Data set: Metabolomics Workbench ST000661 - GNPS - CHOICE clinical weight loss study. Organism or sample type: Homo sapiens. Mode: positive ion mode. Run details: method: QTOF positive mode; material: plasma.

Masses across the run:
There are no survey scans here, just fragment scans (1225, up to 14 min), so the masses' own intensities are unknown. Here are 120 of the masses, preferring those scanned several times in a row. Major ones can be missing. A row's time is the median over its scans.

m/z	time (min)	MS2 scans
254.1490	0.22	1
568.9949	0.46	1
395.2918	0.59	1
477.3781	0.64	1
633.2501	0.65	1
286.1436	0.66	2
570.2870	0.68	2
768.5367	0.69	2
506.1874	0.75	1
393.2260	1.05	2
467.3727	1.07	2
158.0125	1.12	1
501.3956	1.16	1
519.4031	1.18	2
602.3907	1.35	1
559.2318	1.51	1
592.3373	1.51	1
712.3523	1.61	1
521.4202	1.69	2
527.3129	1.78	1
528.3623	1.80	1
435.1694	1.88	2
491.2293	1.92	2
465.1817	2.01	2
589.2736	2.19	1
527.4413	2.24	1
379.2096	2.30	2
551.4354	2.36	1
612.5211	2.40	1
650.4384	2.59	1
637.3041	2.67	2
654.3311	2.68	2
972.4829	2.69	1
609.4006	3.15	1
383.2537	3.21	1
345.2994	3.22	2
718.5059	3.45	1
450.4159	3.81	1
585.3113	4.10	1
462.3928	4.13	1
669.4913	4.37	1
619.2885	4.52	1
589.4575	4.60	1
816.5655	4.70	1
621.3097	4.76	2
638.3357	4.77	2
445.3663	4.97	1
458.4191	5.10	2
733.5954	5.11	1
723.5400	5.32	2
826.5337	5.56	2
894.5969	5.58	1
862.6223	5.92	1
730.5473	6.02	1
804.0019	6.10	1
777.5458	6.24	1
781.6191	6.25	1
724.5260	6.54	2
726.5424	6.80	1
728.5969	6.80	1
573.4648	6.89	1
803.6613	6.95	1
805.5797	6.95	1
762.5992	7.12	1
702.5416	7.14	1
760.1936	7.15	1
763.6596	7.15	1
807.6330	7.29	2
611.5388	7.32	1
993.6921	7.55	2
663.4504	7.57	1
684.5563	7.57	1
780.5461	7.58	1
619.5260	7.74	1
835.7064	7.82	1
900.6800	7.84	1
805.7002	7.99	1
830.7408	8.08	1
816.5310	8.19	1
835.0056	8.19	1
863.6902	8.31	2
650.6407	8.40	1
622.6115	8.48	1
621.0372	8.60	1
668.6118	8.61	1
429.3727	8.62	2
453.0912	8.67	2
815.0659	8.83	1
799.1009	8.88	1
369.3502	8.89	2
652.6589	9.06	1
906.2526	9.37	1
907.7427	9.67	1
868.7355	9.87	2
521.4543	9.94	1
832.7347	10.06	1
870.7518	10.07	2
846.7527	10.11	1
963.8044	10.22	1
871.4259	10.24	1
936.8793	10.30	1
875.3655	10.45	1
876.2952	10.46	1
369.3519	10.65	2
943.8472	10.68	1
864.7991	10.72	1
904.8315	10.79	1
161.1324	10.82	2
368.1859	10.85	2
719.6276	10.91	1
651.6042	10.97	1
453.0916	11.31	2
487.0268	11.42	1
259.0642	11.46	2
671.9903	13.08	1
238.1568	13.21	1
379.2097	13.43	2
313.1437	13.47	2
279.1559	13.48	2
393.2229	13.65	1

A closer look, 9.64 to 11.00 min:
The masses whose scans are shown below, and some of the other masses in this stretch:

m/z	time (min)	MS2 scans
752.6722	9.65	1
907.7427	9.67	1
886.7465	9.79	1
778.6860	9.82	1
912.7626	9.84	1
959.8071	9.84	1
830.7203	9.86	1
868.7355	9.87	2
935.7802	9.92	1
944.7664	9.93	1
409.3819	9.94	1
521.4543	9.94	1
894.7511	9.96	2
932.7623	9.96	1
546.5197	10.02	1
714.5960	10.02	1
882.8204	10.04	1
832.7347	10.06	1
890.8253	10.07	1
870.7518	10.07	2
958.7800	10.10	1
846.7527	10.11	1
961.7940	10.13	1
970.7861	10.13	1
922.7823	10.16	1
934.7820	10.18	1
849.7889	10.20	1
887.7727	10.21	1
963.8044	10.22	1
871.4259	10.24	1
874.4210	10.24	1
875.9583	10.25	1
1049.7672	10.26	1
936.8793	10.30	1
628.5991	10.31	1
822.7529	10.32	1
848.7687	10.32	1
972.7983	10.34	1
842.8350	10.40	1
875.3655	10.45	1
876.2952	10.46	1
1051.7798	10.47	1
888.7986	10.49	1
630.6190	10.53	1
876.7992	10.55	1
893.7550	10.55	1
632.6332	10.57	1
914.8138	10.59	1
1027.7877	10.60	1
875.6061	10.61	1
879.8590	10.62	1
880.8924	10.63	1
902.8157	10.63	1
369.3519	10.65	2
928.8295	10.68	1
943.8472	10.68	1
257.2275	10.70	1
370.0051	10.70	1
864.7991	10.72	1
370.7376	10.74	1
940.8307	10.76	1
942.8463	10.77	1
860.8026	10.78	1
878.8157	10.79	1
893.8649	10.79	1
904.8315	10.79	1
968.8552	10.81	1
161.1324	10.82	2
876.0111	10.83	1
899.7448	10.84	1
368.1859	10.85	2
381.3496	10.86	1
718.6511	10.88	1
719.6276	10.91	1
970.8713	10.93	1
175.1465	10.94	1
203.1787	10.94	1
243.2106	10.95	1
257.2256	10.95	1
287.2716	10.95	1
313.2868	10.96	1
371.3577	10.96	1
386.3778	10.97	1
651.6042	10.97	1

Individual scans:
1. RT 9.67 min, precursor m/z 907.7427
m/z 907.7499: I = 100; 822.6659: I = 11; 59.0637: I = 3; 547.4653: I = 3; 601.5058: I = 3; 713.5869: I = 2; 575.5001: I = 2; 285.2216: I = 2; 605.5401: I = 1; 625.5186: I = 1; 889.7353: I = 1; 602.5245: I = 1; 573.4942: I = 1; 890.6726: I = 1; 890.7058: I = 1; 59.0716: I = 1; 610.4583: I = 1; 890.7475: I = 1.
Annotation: Best ion formula, uncertain: C57H99N2O6+. Another ion of the same compound would help confirm this. (p = 0.57).
Peaks:
- 285.2216 C20H29O+
- 547.4653 C37H59N2O+
- 575.5001 C32H67N2O6+
- 601.5058 C38H67NO4+•
- 605.5401 C41H69N2O+
- 713.5869 C44H77N2O5+
- 889.7353 C57H97N2O5+
- 907.7499 C57H99N2O6+ (precursor)

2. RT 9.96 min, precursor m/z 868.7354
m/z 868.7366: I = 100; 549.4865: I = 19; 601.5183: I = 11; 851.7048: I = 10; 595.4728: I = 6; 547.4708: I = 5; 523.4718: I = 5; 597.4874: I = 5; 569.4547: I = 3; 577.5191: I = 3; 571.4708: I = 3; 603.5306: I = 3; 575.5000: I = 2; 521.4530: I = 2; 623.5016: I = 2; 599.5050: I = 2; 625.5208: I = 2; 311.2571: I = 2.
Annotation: Ion formula C55H98NO6+; adduct and structure open. (p = 0.99). Likely class: Glycerolipids.
Peaks:
- 311.2571 C19H35O3+
- 523.4718 C33H63O4+
- 547.4708 C35H63O4+
- 549.4865 C35H65O4+
- 569.4547 C37H61O4+
- 571.4708 C37H63O4+
- 577.5191 C37H69O4+
- 595.4728 C39H63O4+
- 597.4874 C39H65O4+
- 599.5050 C39H67O4+
- 601.5183 C39H69O4+
- 623.5016 C41H67O4+
- 625.5208 C41H69O4+
- 868.7366 C55H98NO6+ (precursor)

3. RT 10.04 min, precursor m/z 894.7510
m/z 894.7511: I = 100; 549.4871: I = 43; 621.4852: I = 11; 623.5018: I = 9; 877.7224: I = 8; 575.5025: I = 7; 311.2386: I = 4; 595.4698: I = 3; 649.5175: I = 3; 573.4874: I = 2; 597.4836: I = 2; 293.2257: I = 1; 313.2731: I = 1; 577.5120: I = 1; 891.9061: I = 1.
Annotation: Level 3: TG 54:7 | C57H96O6 | [M+NH4]+.
Peaks:
- 311.2386 C22H31O+
- 549.4871 C35H65O4+
- 573.4874 C37H65O4+
- 575.5025 C37H67O4+
- 595.4698 C39H63O4+
- 621.4852 C41H65O4+
- 623.5018 C41H67O4+
- 649.5175 C43H69O4+
- 894.7511 C57H100NO6+ (precursor)

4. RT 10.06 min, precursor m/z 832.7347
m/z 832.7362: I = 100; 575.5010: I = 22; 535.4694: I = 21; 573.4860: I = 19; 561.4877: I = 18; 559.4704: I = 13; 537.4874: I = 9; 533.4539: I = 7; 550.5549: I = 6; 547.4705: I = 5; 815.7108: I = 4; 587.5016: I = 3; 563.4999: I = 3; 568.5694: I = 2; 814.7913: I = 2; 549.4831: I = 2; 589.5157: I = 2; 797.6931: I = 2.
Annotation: Ion formula C52H98NO6+; adduct and structure open. (p = 1.00). Likely class: Glycerolipids.
Peaks:
- 537.4874 C34H65O4+
- 547.4705 C35H63O4+
- 550.5549 C36H72NO2+
- 559.4704 C36H63O4+
- 561.4877 C36H65O4+
- 568.5694 C36H74NO3+
- 573.4860 C37H65O4+
- 575.5010 C37H67O4+
- 587.5016 C38H67O4+
- 815.7108 C52H95O6+
- 832.7362 C52H98NO6+ (precursor)

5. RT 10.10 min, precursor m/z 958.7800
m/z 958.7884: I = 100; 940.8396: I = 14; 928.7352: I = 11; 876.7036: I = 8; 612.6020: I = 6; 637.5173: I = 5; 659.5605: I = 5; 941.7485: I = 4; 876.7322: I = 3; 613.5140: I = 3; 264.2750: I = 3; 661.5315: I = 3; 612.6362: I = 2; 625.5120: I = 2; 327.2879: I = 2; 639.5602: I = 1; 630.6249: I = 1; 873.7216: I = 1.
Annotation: Best ion formula, uncertain: C62H104NO6+. This scan alone may not settle the call. (p = 0.82).
Peaks:
- 327.2879 C20H39O3+
- 637.5173 C42H69O4+
- 659.5605 C42H75O5+
- 661.5315 C40H71NO6+•
- 876.7036 C60H92O4+•
- 876.7322 C61H96O3+•
- 928.7352 C60H98NO6+
- 958.7884 C62H104NO6+ (precursor)

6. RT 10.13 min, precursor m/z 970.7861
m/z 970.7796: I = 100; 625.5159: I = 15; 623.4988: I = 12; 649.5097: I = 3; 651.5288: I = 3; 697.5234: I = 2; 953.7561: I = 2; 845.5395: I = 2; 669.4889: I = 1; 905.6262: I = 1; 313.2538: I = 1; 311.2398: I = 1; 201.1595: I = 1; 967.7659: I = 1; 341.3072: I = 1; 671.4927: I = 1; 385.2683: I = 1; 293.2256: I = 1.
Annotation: The ion is best explained as C63H104NO6+.
Peaks:
- 293.2256 C22H29+
- 313.2538 C22H33O+
- 341.3072 C21H41O3+
- 649.5097 C42H67NO4+•
- 669.4889 C45H65O4+
- 697.5234 C47H69O4+
- 953.7561 C63H101O6+
- 970.7796 C63H104NO6+ (precursor)

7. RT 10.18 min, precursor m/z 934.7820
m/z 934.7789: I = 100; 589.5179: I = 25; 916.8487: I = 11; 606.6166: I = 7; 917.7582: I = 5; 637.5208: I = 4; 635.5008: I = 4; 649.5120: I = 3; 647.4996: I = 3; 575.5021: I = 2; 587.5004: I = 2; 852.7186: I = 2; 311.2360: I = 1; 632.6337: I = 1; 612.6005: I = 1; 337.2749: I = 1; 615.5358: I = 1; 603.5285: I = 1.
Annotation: Precursor ion composition C60H104NO6+; no structure assigned.
Peaks:
- 311.2360 C22H31O+
- 575.5021 C37H67O4+
- 589.5179 C38H69O4+
- 606.6166 C40H80NO2+
- 632.6337 C42H82NO2+
- 635.5008 C42H67O4+
- 637.5208 C42H69O4+
- 917.7582 C60H101O6+
- 934.7789 C60H104NO6+ (precursor)

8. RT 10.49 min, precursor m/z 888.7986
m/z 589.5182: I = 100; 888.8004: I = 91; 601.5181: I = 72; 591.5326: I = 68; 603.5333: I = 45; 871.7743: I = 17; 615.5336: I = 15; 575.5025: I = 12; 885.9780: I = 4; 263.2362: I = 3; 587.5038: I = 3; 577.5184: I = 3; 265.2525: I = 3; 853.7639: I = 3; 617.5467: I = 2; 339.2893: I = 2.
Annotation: triacylglycerol; TG 53:3; C56H102O6; [M+NH4]+.
Peaks:
- 575.5025 C37H67O4+
- 589.5182 C38H69O4+
- 591.5326 C38H71O4+
- 601.5181 C39H69O4+
- 603.5333 C39H71O4+
- 615.5336 C40H71O4+
- 871.7743 C56H103O6+
- 888.8004 C56H106NO6+ (precursor)

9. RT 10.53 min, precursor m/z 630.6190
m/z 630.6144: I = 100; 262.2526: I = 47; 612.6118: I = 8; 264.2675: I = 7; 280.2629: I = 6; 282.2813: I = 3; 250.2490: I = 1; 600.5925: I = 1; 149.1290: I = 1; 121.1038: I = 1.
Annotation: Level 3: related to Cer 42:3;O2, with -O (-15.9949 Da). 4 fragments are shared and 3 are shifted. Ion C42H80NO2+, neutral C42H79NO2. Most simply one oxygen fewer (a deoxy form), position undetermined. The link is tentative.
Peaks:
- 262.2526 C18H32N+
- 264.2675 C18H34N+
- 280.2629 C18H34NO+
- 612.6118 C42H78NO+
- 630.6144 C42H80NO2+ (precursor)

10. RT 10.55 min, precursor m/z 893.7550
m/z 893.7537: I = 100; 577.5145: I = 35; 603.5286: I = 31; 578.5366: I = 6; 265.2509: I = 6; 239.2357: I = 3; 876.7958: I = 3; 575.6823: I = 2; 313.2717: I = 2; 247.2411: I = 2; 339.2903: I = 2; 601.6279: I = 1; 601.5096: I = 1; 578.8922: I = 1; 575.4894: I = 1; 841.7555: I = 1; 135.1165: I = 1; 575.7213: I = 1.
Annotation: Elutes with scan 8, and together they fit one molecule, C56H102O6, as [M+NH4]+ there and [M+Na]+ here. That would make the ion C56H102NaO6+.
Peaks:
- 265.2509 C16H34NaO+
- 339.2903 C21H39O3+
- 577.5145 C35H70NaO4+
- 893.7537 C56H102NaO6+ (precursor)

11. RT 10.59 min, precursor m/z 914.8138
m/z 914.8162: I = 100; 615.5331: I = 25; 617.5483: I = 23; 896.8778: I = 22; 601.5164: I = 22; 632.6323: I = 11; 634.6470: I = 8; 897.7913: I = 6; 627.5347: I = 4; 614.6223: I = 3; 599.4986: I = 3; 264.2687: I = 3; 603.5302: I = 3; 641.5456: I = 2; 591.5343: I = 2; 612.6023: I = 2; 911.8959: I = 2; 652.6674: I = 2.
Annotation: Ion formula C58H108NO6+; adduct and structure open. (p = 0.99). Likely class: Glycerolipids.
Peaks:
- 264.2687 C18H34N+
- 591.5343 C38H71O4+
- 601.5164 C39H69O4+
- 614.6223 C42H80NO+
- 615.5331 C40H71O4+
- 617.5483 C40H73O4+
- 627.5347 C41H71O4+
- 632.6323 C42H82NO2+
- 634.6470 C42H84NO2+
- 897.7913 C58H105O6+
- 914.8162 C58H108NO6+ (precursor)

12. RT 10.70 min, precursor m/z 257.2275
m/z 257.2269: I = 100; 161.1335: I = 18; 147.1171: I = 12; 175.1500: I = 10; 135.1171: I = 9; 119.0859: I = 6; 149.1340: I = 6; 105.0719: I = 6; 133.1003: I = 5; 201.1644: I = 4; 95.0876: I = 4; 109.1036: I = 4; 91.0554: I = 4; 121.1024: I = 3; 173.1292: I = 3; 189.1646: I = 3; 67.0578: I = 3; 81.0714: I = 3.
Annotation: Low-mass fragments fit 161.1335 C12H17+, 147.1171 C11H15+, 135.1171 C10H15+, 119.0859 C9H11+.

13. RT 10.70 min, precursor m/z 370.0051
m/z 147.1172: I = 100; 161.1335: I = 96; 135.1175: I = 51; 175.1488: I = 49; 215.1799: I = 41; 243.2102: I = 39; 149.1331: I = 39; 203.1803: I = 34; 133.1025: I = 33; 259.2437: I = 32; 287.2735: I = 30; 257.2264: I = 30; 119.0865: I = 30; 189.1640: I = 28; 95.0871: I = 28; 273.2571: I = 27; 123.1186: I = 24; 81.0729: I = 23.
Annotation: Low-mass fragments fit 161.1335 C12H17+, 149.1331 C11H17+, 147.1172 C11H15+, 135.1175 C10H15+, 119.0865 C9H11+.

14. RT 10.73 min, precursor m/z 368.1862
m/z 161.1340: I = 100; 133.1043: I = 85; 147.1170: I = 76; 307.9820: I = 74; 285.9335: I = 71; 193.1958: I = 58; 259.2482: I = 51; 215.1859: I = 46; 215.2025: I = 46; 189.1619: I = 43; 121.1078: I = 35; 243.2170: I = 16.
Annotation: Best ion formula, uncertain: C22H26NO4+. This scan alone may not settle the call. Some main peaks are unassigned, so the spectrum may be mixed.

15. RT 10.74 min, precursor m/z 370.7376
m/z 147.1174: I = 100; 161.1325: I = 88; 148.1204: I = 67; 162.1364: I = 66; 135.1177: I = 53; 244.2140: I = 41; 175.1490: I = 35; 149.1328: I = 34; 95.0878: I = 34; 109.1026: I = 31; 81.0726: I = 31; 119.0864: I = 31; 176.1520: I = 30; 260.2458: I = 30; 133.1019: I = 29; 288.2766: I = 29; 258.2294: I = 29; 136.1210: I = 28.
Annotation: Low-mass fragments fit 161.1325 C12H17+, 149.1328 C11H17+, 147.1174 C11H15+, 135.1177 C10H15+, 133.1019 C10H13+, 119.0864 C9H11+.

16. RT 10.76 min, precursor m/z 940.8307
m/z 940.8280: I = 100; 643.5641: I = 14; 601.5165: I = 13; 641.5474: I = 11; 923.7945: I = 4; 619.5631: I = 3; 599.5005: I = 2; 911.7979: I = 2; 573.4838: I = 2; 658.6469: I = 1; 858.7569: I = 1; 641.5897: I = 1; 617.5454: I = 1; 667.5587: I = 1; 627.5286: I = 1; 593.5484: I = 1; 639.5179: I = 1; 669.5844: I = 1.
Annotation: Ion formula C60H110NO6+; adduct and structure open. (p = 0.96). Likely class: Glycerolipids.
Peaks:
- 593.5484 C38H73O4+
- 601.5165 C39H69O4+
- 641.5897 C43H77O3+
- 643.5641 C42H75O4+
- 658.6469 C44H84NO2+
- 669.5844 C44H77O4+
- 858.7569 C54H100NO6+
- 911.7979 C58H105NO6+•
- 940.8280 C60H110NO6+ (precursor)

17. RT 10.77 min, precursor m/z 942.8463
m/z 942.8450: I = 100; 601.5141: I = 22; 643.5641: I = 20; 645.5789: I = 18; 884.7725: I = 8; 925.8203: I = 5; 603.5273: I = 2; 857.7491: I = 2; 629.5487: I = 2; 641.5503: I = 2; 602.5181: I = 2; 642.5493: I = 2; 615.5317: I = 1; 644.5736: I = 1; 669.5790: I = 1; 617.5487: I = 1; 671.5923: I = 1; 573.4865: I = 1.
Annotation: Ion formula C60H112NO6+; adduct and structure open. (p = 0.99). Likely class: Glycerolipids.
Peaks:
- 573.4865 C37H65O4+
- 617.5487 C40H73O4+
- 629.5487 C41H73O4+
- 641.5503 C42H73O4+
- 642.5493 C41H72NO4+
- 643.5641 C42H75O4+
- 645.5789 C42H77O4+
- 669.5790 C44H77O4+
- 884.7725 C56H102NO6+
- 925.8203 C60H109O6+
- 942.8450 C60H112NO6+ (precursor)

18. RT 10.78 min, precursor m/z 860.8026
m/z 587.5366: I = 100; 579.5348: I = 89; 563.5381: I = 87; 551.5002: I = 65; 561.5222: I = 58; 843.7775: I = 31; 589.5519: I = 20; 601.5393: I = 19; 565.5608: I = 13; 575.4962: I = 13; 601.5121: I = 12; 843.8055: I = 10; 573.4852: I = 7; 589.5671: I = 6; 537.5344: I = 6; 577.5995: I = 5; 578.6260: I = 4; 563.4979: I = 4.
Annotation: Ion formula C55H106NO5+; adduct and structure open. (p = 0.97). Likely class: Glycerolipids. This scan alone may not settle the call.
Peaks:
- 561.5222 C37H69O3+
- 563.5381 C37H71O3+
- 578.6260 C39H80NO+
- 579.5348 C37H71O4+
- 843.7775 C55H103O5+

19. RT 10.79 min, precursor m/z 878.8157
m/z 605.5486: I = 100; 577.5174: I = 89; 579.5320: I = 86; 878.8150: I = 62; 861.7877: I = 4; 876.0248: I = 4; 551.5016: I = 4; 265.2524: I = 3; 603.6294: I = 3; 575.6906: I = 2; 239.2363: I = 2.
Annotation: [M+NH4]+ of TG 52:1, C55H104O6 (rule-based lipid annotation).
Peaks:
- 577.5174 C37H69O4+
- 605.5486 C39H73O4+
- 861.7877 C55H105O6+
- 878.8150 C55H108NO6+ (precursor)

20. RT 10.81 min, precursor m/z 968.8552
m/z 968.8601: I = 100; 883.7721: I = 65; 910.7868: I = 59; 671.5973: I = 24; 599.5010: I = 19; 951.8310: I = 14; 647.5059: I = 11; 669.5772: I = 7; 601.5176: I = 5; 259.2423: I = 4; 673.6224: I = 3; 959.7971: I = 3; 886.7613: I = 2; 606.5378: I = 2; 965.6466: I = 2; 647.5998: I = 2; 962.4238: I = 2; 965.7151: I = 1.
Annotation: Ion formula C62H114NO6+; adduct and structure open. (p = 0.95). Likely class: Glycerolipids.
Peaks:
- 259.2423 C19H31+
- 599.5010 C39H67O4+
- 601.5176 C39H69O4+
- 671.5973 C44H79O4+
- 883.7721 C57H103O6+
- 910.7868 C58H104NO6+
- 968.8601 C62H114NO6+ (precursor)

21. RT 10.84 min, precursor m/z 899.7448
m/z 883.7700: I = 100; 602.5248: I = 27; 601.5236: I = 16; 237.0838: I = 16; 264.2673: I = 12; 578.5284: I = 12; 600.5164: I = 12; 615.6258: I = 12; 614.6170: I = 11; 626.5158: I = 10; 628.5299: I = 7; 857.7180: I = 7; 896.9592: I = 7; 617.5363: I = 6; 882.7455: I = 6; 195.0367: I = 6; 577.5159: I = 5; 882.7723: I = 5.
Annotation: Comes out with scan 19, and the two masses fit one molecule, C55H104O6, as [M+NH4]+ there and [M+K]+ here. That would make the ion C55H104KO6+.

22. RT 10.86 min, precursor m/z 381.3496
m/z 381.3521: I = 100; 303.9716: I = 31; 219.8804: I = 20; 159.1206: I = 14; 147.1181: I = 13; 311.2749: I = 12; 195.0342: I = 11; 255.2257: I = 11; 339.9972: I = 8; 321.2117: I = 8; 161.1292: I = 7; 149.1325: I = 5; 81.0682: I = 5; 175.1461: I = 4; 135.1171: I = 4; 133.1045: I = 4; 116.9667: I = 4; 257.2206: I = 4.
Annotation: Low-mass fragments fit 149.1325 C11H17+, 135.1171 C10H15+.

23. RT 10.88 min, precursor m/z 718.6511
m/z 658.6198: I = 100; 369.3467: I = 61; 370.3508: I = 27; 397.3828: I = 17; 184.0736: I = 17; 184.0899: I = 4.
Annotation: Best ion formula, uncertain: C49H84NO2+. This scan alone may not settle the call. Some main peaks are unassigned, so the spectrum may be mixed.

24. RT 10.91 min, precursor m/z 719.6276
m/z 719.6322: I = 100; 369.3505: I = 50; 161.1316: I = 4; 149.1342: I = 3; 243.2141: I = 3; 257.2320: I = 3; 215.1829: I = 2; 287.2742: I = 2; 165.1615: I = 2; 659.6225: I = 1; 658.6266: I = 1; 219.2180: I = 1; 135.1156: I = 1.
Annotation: Tentatively CCCCCc1oc(CCCCCCCCCCC(=O)OC2CCC3(C)C(=CCC4C3CCC3(C)C(C(C)CCCC(C)C)CCC43)C2)c(C)c1C or a related isomer (C49H82O3, [M+H]+). (p = 0.51). Likely class: Steroids and steroid derivatives. This scan alone may not settle the call.
Peaks:
- 287.2742 C21H35+
- 369.3505 C27H45+
- 719.6322 C49H83O3+ (precursor)
Structure candidates for C49H82O3 [M+H]+, most likely first:
- CCCCCc1oc(CCCCCCCCCCC(=O)OC2CCC3(C)C(=CCC4C3CCC3(C)C(C(C)CCCC(C)C)CCC43)C2)c(C)c1C: 15%
- CCCc1oc(CCCCCCCCCCCCC(=O)OC2CCC3(C)C(=CCC4C3CCC3(C)C(C(C)CCCC(C)C)CCC43)C2)c(C)c1C: 11%
- other: 74%

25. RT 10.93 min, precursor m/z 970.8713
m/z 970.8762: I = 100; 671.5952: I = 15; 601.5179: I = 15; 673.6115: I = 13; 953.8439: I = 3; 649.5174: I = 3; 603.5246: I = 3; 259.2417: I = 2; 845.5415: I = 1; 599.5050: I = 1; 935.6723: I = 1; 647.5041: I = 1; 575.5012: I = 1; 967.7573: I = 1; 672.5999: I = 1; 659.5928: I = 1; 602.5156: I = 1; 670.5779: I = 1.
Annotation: Likely formula C62H112O6 ([M+NH4]+, ion C62H116NO6+). (p = 0.97). Likely class: Glycerolipids.
Peaks:
- 259.2417 C19H31+
- 575.5012 C37H67O4+
- 599.5050 C39H67O4+
- 601.5179 C39H69O4+
- 671.5952 C44H79O4+
- 673.6115 C44H81O4+
- 970.8762 C62H116NO6+ (precursor)

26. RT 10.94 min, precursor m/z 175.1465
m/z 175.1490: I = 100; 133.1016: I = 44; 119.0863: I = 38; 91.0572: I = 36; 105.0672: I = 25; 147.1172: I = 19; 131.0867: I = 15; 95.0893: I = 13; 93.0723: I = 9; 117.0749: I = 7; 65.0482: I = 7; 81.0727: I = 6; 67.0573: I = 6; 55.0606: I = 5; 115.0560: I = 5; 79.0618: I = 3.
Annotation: Not annotated.

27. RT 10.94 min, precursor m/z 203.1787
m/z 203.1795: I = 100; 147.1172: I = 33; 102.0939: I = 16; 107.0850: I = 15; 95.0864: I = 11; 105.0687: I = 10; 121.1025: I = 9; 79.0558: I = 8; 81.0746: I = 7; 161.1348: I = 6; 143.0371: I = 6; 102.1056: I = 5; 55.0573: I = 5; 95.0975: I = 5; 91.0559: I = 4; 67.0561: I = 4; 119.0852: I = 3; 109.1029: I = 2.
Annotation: Ion formula C15H23+; adduct and structure open. This scan alone may not settle the call.

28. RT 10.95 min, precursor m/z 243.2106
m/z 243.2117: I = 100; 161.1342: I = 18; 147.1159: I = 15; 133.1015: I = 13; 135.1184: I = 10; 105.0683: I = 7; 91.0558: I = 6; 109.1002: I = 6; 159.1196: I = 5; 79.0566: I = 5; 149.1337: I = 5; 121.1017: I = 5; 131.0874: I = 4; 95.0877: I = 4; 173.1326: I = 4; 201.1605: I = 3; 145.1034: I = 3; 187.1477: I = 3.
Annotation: Best ion formula, uncertain: C18H27+. May be an in-source fragment.

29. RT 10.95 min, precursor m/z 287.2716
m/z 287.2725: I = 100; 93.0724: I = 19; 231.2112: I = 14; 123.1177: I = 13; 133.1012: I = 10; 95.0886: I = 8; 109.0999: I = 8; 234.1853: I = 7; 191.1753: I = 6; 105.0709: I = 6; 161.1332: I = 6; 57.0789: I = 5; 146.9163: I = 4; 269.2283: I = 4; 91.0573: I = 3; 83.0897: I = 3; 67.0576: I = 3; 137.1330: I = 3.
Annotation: Best ion formula, uncertain: C21H35+.

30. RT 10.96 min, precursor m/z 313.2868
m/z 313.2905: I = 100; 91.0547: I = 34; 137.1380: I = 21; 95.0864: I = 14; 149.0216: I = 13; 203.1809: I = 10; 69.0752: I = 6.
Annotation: Low-mass fragments fit 95.0864 C7H11+, 91.0547 C7H7+.

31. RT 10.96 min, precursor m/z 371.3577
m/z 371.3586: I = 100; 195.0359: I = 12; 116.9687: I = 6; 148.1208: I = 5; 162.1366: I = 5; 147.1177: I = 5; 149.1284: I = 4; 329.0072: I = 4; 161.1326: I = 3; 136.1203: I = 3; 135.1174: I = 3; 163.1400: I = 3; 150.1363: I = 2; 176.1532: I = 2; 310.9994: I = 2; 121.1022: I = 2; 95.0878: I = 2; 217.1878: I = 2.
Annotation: Low-mass fragments fit 161.1326 C12H17+, 149.1284 C6H17N2O2+, 147.1177 C11H15+, 135.1174 C10H15+.

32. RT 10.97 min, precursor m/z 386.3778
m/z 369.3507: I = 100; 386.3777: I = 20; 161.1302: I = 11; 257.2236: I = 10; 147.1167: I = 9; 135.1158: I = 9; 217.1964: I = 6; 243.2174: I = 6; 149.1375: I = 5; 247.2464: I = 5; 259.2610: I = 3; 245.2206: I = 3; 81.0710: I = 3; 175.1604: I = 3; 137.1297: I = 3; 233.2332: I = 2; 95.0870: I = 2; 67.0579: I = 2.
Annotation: Best ion formula, uncertain: C27H48N+. Another ion of the same compound would help confirm this. (p = 0.89).
Peaks:
- 147.1167 C11H15+
- 217.1964 C16H25+
- 369.3507 C27H45+
- 386.3777 C27H48N+ (precursor)

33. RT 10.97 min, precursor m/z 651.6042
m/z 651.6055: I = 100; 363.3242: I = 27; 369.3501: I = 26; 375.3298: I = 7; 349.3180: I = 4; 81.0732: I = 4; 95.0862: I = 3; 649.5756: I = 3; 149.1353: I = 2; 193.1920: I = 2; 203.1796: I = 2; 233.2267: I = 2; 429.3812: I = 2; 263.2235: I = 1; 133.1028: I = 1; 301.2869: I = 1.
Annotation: A weak lead: CE 18:1, C45H78O2, [M+H]+. This scan alone may not settle the call. (p = 0.50).
Peaks:
- 95.0862 C7H11+
- 203.1796 C15H23+
- 233.2267 C17H29+
- 363.3242 C24H43O2+
- 369.3501 C27H45+
- 651.6055 C45H79O2+ (precursor)

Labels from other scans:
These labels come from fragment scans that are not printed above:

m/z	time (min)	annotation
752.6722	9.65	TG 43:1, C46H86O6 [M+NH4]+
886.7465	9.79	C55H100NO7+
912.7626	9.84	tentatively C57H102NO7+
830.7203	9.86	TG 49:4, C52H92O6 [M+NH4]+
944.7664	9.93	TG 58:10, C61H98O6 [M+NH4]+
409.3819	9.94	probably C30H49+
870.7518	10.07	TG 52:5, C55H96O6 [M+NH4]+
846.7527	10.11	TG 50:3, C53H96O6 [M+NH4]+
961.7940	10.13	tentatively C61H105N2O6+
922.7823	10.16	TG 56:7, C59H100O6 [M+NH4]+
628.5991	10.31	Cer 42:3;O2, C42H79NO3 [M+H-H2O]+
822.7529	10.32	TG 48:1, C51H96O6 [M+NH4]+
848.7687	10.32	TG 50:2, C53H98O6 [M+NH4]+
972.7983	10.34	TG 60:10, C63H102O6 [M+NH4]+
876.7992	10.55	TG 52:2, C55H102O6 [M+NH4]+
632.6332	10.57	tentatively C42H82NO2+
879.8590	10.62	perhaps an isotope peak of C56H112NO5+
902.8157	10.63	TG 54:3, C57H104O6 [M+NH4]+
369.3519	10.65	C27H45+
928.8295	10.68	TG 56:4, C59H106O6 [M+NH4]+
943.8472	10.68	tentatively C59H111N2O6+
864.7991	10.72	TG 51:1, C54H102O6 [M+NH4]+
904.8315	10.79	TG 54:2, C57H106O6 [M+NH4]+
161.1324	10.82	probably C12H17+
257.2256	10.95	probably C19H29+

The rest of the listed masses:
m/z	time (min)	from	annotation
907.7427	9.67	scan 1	tentatively C57H99N2O6+
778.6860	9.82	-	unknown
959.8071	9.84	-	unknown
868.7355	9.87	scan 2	C55H98NO6+
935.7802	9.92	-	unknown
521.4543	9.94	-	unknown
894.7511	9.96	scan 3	TG 54:7, C57H96O6 [M+NH4]+
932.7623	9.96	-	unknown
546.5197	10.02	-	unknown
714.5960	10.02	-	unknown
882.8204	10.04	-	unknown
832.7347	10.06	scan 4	C52H98NO6+
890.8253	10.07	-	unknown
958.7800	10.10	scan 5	tentatively C62H104NO6+
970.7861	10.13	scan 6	C63H104NO6+
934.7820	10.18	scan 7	C60H104NO6+
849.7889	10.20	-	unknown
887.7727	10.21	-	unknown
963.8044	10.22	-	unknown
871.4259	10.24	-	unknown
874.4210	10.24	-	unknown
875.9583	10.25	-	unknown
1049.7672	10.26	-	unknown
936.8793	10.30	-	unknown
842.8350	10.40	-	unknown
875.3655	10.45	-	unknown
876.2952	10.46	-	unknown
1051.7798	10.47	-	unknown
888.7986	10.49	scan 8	TG 53:3, C56H102O6 [M+NH4]+
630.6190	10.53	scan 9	C42H80NO2+
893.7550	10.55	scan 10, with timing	probably [M+Na]+ of the molecule that gives 888.7986 (TG 53:3)
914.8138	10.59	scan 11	C58H108NO6+
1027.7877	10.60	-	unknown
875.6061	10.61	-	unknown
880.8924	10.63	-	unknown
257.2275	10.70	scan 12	unknown
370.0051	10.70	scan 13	unknown
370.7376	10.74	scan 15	unknown
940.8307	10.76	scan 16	C60H110NO6+
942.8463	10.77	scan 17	C60H112NO6+
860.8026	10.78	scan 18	probably C55H106NO5+
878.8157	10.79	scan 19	TG 52:1, C55H104O6 [M+NH4]+
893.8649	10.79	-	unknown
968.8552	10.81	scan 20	C62H114NO6+
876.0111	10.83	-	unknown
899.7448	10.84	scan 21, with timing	probably [M+K]+ of the molecule that gives 878.8157 (TG 52:1)
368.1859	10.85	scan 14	tentatively C22H26NO4+ (the spectrum may be mixed)
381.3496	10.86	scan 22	unknown
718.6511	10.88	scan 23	tentatively C49H84NO2+ (the spectrum may be mixed)
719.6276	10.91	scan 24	tentatively CCCCCc1oc(CCCCCCCCCCC(=O)OC2CCC3(C)C(=CCC4C3CCC3(C)C(C(C)CCCC(C)C)CCC43)C2)c(C)c1C or an isomer, C49H82O3 [M+H]+
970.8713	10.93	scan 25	probably C62H112O6 [M+NH4]+
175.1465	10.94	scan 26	unknown
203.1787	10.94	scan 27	probably C15H23+
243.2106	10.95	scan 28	tentatively C18H27+
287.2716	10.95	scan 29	tentatively C21H35+
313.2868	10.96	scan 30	unknown
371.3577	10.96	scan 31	unknown
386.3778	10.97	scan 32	tentatively C27H48N+
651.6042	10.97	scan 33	tentatively CE 18:1, C45H78O2 [M+H]+

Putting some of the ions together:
- At 10.49 min, 2 masses probably come from one molecule, TG 53:3 (C56H102O6): 888.7986 [M+NH4]+ and 893.7550 [M+Na]+.
- At 10.79 min, 2 masses probably come from one molecule, TG 52:1 (C55H104O6): 878.8157 [M+NH4]+ and 899.7448 [M+K]+.